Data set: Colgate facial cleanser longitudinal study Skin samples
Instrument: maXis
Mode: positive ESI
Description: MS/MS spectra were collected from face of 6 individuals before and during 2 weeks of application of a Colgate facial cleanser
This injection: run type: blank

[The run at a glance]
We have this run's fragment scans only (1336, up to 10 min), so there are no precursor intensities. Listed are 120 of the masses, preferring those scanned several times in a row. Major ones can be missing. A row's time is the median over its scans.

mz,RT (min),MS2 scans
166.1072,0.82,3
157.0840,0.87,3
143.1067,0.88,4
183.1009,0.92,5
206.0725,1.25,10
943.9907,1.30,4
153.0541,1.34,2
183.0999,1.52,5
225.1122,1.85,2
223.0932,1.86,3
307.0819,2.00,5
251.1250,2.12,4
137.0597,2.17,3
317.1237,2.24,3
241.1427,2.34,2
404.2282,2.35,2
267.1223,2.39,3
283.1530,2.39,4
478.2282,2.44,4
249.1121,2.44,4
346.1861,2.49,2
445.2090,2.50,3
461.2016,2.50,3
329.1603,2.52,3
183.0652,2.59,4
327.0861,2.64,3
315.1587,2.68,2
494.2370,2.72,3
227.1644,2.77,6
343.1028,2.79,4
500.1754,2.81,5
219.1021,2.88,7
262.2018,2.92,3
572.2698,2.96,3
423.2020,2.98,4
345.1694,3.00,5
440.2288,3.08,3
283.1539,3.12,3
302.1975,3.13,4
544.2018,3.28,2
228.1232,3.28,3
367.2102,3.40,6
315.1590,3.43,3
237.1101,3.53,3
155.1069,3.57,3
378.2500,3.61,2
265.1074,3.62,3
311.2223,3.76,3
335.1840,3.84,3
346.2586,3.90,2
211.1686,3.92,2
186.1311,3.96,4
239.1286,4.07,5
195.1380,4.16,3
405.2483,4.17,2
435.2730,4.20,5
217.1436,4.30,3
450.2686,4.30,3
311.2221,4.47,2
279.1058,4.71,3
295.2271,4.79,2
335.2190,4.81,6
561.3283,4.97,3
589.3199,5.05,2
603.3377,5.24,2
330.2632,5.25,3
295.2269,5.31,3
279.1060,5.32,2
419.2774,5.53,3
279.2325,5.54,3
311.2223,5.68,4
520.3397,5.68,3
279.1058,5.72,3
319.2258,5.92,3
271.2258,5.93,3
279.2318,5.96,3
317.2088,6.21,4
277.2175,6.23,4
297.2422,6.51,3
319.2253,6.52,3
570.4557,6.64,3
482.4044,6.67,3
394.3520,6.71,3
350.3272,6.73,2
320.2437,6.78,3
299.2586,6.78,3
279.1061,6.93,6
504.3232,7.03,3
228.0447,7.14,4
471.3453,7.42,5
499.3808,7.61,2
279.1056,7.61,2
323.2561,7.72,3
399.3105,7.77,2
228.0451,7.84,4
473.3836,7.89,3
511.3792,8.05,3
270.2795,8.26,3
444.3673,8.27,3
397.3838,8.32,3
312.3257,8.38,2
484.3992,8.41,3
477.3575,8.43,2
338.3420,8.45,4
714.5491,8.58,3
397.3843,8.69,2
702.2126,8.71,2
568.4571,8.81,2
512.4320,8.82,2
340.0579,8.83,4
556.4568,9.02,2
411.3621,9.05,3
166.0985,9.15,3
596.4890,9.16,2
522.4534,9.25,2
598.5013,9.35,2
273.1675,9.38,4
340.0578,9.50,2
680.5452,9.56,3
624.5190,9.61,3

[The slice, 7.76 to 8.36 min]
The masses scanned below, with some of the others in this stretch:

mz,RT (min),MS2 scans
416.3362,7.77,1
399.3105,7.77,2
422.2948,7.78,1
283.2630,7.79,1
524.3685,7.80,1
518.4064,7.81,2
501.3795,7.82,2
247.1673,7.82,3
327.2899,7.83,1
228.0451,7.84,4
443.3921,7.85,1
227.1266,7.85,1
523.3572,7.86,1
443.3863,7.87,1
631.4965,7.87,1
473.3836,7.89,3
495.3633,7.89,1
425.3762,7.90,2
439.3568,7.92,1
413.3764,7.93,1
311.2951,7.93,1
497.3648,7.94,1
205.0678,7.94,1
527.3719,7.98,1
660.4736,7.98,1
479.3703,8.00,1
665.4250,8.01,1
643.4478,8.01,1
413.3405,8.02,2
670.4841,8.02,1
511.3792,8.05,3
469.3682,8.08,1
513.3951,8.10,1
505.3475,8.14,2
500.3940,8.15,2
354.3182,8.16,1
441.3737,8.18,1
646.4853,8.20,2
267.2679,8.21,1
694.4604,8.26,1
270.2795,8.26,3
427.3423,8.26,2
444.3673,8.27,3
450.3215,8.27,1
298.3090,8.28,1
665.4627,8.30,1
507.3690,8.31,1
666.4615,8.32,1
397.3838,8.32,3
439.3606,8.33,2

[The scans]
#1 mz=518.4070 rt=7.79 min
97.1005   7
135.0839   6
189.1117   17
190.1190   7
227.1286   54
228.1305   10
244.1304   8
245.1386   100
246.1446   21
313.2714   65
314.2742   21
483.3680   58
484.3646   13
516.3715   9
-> Tentative composition C28H56NO7+.
Annotated peaks: 97.1005 = C7H13+ | 189.1117 = C9H17O4+ | 227.1286 = C12H19O4+ | 245.1386 = C12H21O5+ | 313.2714 = C19H37O3+ | 483.3680 = C28H51O6+ (loss of H2O + NH3) | 484.3646 = C27H50NO6+

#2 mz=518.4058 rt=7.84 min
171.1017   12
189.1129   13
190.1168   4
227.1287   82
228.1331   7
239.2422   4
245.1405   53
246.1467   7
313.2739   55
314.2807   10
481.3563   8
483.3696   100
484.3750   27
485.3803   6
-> Composition C28H56NO7+; not identified further. Likely class: Glycerolipids.
Annotated peaks: 171.1017 = C9H15O3+ | 189.1129 = C9H17O4+ | 227.1287 = C12H19O4+ | 313.2739 = C19H37O3+ | 483.3696 = C28H51O6+ (loss of H2O + NH3)

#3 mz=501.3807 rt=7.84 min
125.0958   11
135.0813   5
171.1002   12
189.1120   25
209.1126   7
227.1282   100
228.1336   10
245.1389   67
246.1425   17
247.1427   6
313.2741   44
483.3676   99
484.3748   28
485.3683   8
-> Tentative composition C28H53O7+.
Annotated peaks: 125.0958 = C8H13O+ | 135.0813 = C9H11O+ | 171.1002 = C9H15O3+ | 189.1120 = C9H17O4+ | 227.1282 = C12H19O4+ | 245.1389 = C12H21O5+ | 313.2741 = C19H37O3+ | 483.3676 = C28H51O6+ (loss of H2O)

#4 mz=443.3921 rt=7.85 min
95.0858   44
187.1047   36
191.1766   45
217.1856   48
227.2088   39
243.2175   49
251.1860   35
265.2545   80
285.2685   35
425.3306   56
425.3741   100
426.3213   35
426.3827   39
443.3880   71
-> By mass alone: 95.0858 C7H11+.

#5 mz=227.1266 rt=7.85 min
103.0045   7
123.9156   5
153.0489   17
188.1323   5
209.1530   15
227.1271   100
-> Composition C12H19O4+; not identified further. Possibly formed in the source.

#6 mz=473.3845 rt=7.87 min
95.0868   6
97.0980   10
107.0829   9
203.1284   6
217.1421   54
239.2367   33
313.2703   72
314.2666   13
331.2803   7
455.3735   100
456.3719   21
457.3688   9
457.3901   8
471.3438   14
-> Tentative composition C27H53O6+.
Annotated peaks: 203.1284 = C10H19O4+ | 217.1421 = C11H21O4+ | 239.2367 = C16H31O+ | 455.3735 = C27H51O5+ (loss of H2O)

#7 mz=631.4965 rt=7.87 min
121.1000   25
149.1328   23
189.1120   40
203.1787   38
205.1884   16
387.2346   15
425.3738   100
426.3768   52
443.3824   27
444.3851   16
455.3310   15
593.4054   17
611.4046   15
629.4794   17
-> Tentative composition C39H67O6+. This scan alone may not settle the call.

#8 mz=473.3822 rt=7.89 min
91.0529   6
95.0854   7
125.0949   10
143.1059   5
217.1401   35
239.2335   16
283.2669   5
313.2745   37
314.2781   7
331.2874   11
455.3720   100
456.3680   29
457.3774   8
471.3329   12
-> Tentative composition C27H53O6+.
Annotated peaks: 91.0529 = C7H7+ | 95.0854 = C7H11+ | 125.0949 = C8H13O+ | 143.1059 = C8H15O2+ | 313.2745 = C19H37O3+ | 455.3720 = C27H51O5+ (loss of H2O)

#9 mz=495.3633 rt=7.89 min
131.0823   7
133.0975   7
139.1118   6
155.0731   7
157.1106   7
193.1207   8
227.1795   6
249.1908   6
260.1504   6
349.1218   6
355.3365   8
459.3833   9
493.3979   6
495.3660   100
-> Composition C27H52NaO6+; not identified further. This ion alone may not settle the call.

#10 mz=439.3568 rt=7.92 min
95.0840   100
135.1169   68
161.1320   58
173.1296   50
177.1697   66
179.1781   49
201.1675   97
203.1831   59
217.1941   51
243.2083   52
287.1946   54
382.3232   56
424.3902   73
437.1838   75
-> Composition C30H47O2+; not identified further. Some main peaks are unassigned, so the spectrum may be mixed.

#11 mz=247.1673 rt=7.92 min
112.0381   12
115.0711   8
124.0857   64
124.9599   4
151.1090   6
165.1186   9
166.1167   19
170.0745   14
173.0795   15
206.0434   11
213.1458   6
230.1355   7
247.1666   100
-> Composition C12H19N6+; not identified further. This scan alone may not settle the call.

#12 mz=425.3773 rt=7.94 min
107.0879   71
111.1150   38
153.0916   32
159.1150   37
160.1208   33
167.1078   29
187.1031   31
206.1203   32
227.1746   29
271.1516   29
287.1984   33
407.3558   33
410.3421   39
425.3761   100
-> Tentative composition C30H49O+. Some main peaks are unassigned, so the spectrum may be mixed.

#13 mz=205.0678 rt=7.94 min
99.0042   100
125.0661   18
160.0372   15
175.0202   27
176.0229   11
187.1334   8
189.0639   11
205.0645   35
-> Tentative composition C6H14NaO6+.
Annotated peaks: 99.0042 = C2H4NaO3+ | 175.0202 = C4H8NaO6+ (loss of C2H6)

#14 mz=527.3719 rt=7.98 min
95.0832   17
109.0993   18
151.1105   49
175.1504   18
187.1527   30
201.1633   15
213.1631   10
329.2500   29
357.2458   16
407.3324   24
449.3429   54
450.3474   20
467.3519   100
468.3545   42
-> Composition C33H51O5+; not identified further.
Annotated peaks: 151.1105 = C10H15O+ | 201.1633 = C15H21+ | 213.1631 = C16H21+ | 407.3324 = C29H43O+ | 449.3429 = C31H45O2+ (loss of C2H6O3) | 467.3519 = C31H47O3+ (loss of C2H4O2)
Chance of each structure for C33H50O5 [M+H]+: 6% COC(=O)C12CCC3(C)C(=CCC4C5(C)CCC(=O)C(C)(C)C5CCC43C)C1CC(C)(C)C(OC(C)=O)C2 | 5% COC(=O)C12CCC(C)=C(C=CC34OC3(C)CCC3C(C)(C)C(OC(C)=O)CCC34C)C1CC(C)(C)CC2 | 89% other

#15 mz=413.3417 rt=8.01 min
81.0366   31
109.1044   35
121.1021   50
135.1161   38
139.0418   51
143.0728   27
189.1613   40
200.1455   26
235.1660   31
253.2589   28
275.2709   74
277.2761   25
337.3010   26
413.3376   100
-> Tentative composition C28H45O2+. Some main peaks are unassigned, so the spectrum may be mixed.

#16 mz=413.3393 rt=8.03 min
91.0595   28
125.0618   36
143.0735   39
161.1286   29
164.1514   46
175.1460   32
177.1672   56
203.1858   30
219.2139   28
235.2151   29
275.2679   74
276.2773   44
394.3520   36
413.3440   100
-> Tentative composition C28H45O2+. This scan alone may not settle the call. Some main peaks are unassigned, so the spectrum may be mixed.

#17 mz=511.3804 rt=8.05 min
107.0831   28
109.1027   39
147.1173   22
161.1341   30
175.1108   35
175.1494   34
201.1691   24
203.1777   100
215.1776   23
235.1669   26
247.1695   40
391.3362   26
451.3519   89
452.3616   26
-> Composition C33H51O4+; not identified further. This scan alone may not settle the call.

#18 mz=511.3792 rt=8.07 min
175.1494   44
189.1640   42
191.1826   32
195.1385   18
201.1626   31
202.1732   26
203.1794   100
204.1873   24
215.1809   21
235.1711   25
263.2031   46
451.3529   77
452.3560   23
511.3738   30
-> Tentative composition C33H51O4+.
Annotated peaks: 189.1640 = C14H21+ | 195.1385 = C12H19O2+ | 201.1626 = C15H21+ | 203.1794 = C15H23+ | 451.3529 = C31H47O2+ (loss of C2H4O2) | 511.3738 = C33H51O4+ (precursor)

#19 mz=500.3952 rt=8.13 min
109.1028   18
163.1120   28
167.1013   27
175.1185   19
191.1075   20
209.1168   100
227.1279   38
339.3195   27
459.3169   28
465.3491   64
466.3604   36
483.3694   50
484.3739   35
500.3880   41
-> Tentative composition C28H54NO6+.

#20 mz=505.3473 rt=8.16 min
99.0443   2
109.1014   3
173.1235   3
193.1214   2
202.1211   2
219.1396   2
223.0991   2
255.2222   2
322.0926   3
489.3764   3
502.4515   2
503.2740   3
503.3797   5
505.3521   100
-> Tentative composition C30H49O6+. This scan alone may not settle the call.

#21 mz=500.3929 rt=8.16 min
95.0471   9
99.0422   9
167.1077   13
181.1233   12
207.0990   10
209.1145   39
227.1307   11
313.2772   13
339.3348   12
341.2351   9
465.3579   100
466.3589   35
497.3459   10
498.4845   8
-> Tentative composition C28H54NO6+.
Annotated peaks: 167.1077 = C10H15O2+ | 181.1233 = C11H17O2+ | 465.3579 = C28H49O5+ (loss of H2O + NH3)

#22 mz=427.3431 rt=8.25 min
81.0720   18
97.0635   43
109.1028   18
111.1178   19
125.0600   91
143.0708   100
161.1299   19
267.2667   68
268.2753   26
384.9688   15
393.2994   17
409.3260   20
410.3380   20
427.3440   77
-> Tentative composition C25H47O5+. This scan alone may not settle the call.
Annotated peaks: 97.0635 = C6H9O+ | 111.1178 = C8H15+ | 125.0600 = C7H9O2+ | 143.0708 = C7H11O3+ | 267.2667 = C18H35O+ | 393.2994 = C24H41O4+ | 427.3440 = C25H47O5+ (precursor)

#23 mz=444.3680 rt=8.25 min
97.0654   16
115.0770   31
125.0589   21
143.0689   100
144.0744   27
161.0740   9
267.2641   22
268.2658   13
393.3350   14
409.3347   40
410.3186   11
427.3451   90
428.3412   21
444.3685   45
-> Tentative composition C25H50NO5+.

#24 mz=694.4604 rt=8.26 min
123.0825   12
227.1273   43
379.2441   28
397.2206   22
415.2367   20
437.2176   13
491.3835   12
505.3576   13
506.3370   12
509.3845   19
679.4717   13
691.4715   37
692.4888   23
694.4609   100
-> Mass differences fit C8H13NO5 to 491.3835.

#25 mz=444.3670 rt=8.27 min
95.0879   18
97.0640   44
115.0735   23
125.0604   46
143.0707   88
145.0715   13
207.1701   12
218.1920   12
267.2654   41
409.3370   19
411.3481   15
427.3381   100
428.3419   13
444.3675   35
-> Tentative composition C25H50NO5+. This ion alone may not settle the call.
Annotated peaks: 97.0640 = C6H9O+ | 125.0604 = C7H9O2+ | 143.0707 = C7H11O3+ | 427.3381 = C25H47O5+ (loss of NH3) | 444.3675 = C25H50NO5+ (precursor)

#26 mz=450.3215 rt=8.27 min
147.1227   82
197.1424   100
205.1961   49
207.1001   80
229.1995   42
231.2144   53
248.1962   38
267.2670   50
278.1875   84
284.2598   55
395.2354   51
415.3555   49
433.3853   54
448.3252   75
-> Tentative composition C26H44NO5+. This scan alone may not settle the call.

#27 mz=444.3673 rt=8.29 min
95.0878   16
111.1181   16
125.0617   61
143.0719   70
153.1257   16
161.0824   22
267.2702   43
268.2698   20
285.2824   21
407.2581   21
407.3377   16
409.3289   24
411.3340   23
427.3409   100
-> Tentative composition C25H50NO5+.

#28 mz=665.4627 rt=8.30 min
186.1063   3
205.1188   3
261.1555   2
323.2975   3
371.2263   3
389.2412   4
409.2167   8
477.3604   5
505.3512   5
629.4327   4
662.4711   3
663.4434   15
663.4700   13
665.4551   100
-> Tentative composition C36H66NaO9+. This ion alone may not settle the call.

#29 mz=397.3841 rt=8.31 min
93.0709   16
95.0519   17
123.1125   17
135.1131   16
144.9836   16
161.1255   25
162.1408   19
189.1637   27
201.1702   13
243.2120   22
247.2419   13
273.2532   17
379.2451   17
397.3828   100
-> Composition C29H49+; not identified further. This scan alone may not settle the call. Some main peaks are unassigned, so the spectrum may be mixed.

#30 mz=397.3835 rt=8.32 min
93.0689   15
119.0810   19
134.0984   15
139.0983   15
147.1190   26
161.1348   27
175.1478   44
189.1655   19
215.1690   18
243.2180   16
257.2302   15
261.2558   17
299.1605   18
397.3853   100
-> Composition C29H49+; not identified further. This scan alone may not settle the call. Some main peaks are unassigned, so the spectrum may be mixed.

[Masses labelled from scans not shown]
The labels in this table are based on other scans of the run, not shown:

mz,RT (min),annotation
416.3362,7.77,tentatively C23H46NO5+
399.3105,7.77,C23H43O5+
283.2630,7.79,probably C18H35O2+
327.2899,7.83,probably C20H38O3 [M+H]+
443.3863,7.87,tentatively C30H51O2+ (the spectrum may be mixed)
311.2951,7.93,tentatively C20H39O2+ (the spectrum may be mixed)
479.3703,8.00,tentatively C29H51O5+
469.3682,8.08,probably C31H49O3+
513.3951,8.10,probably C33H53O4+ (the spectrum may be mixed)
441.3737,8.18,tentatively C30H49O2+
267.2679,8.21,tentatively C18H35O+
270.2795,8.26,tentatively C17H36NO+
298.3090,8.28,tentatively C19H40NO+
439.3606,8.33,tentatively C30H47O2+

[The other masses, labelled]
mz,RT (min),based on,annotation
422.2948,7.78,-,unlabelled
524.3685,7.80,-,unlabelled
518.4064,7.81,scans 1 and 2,tentatively C28H56NO7+
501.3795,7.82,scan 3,tentatively C28H53O7+
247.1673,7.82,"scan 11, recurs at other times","probably C12H19N6+ (perhaps background, or a peak's tail)"
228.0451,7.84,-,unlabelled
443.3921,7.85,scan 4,unlabelled
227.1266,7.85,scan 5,probably C12H19O4+
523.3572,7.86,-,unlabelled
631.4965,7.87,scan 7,tentatively C39H67O6+
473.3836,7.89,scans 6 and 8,tentatively C27H53O6+
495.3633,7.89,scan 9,probably C27H52NaO6+
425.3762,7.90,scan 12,tentatively C30H49O+ (the spectrum may be mixed)
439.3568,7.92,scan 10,probably C30H47O2+ (the spectrum may be mixed)
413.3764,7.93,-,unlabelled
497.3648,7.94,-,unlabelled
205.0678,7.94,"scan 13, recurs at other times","tentatively C6H14NaO6+ (perhaps background, or a peak's tail)"
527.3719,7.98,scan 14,C33H51O5+
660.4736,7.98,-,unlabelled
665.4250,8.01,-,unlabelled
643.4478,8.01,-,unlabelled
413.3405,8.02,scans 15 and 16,tentatively C28H45O2+ (the spectrum may be mixed)
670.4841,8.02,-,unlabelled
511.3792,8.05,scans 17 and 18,probably C33H51O4+
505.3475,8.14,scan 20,tentatively C30H49O6+
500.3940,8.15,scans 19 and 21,tentatively C28H54NO6+
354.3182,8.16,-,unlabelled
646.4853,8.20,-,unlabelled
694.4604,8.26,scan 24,unlabelled
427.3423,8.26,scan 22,tentatively C25H47O5+
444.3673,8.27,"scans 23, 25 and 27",tentatively C25H50NO5+
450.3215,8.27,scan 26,tentatively C26H44NO5+
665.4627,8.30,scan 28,tentatively C36H66NaO9+
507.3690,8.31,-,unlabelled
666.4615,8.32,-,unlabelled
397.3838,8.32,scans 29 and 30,probably C29H49+ (the spectrum may be mixed)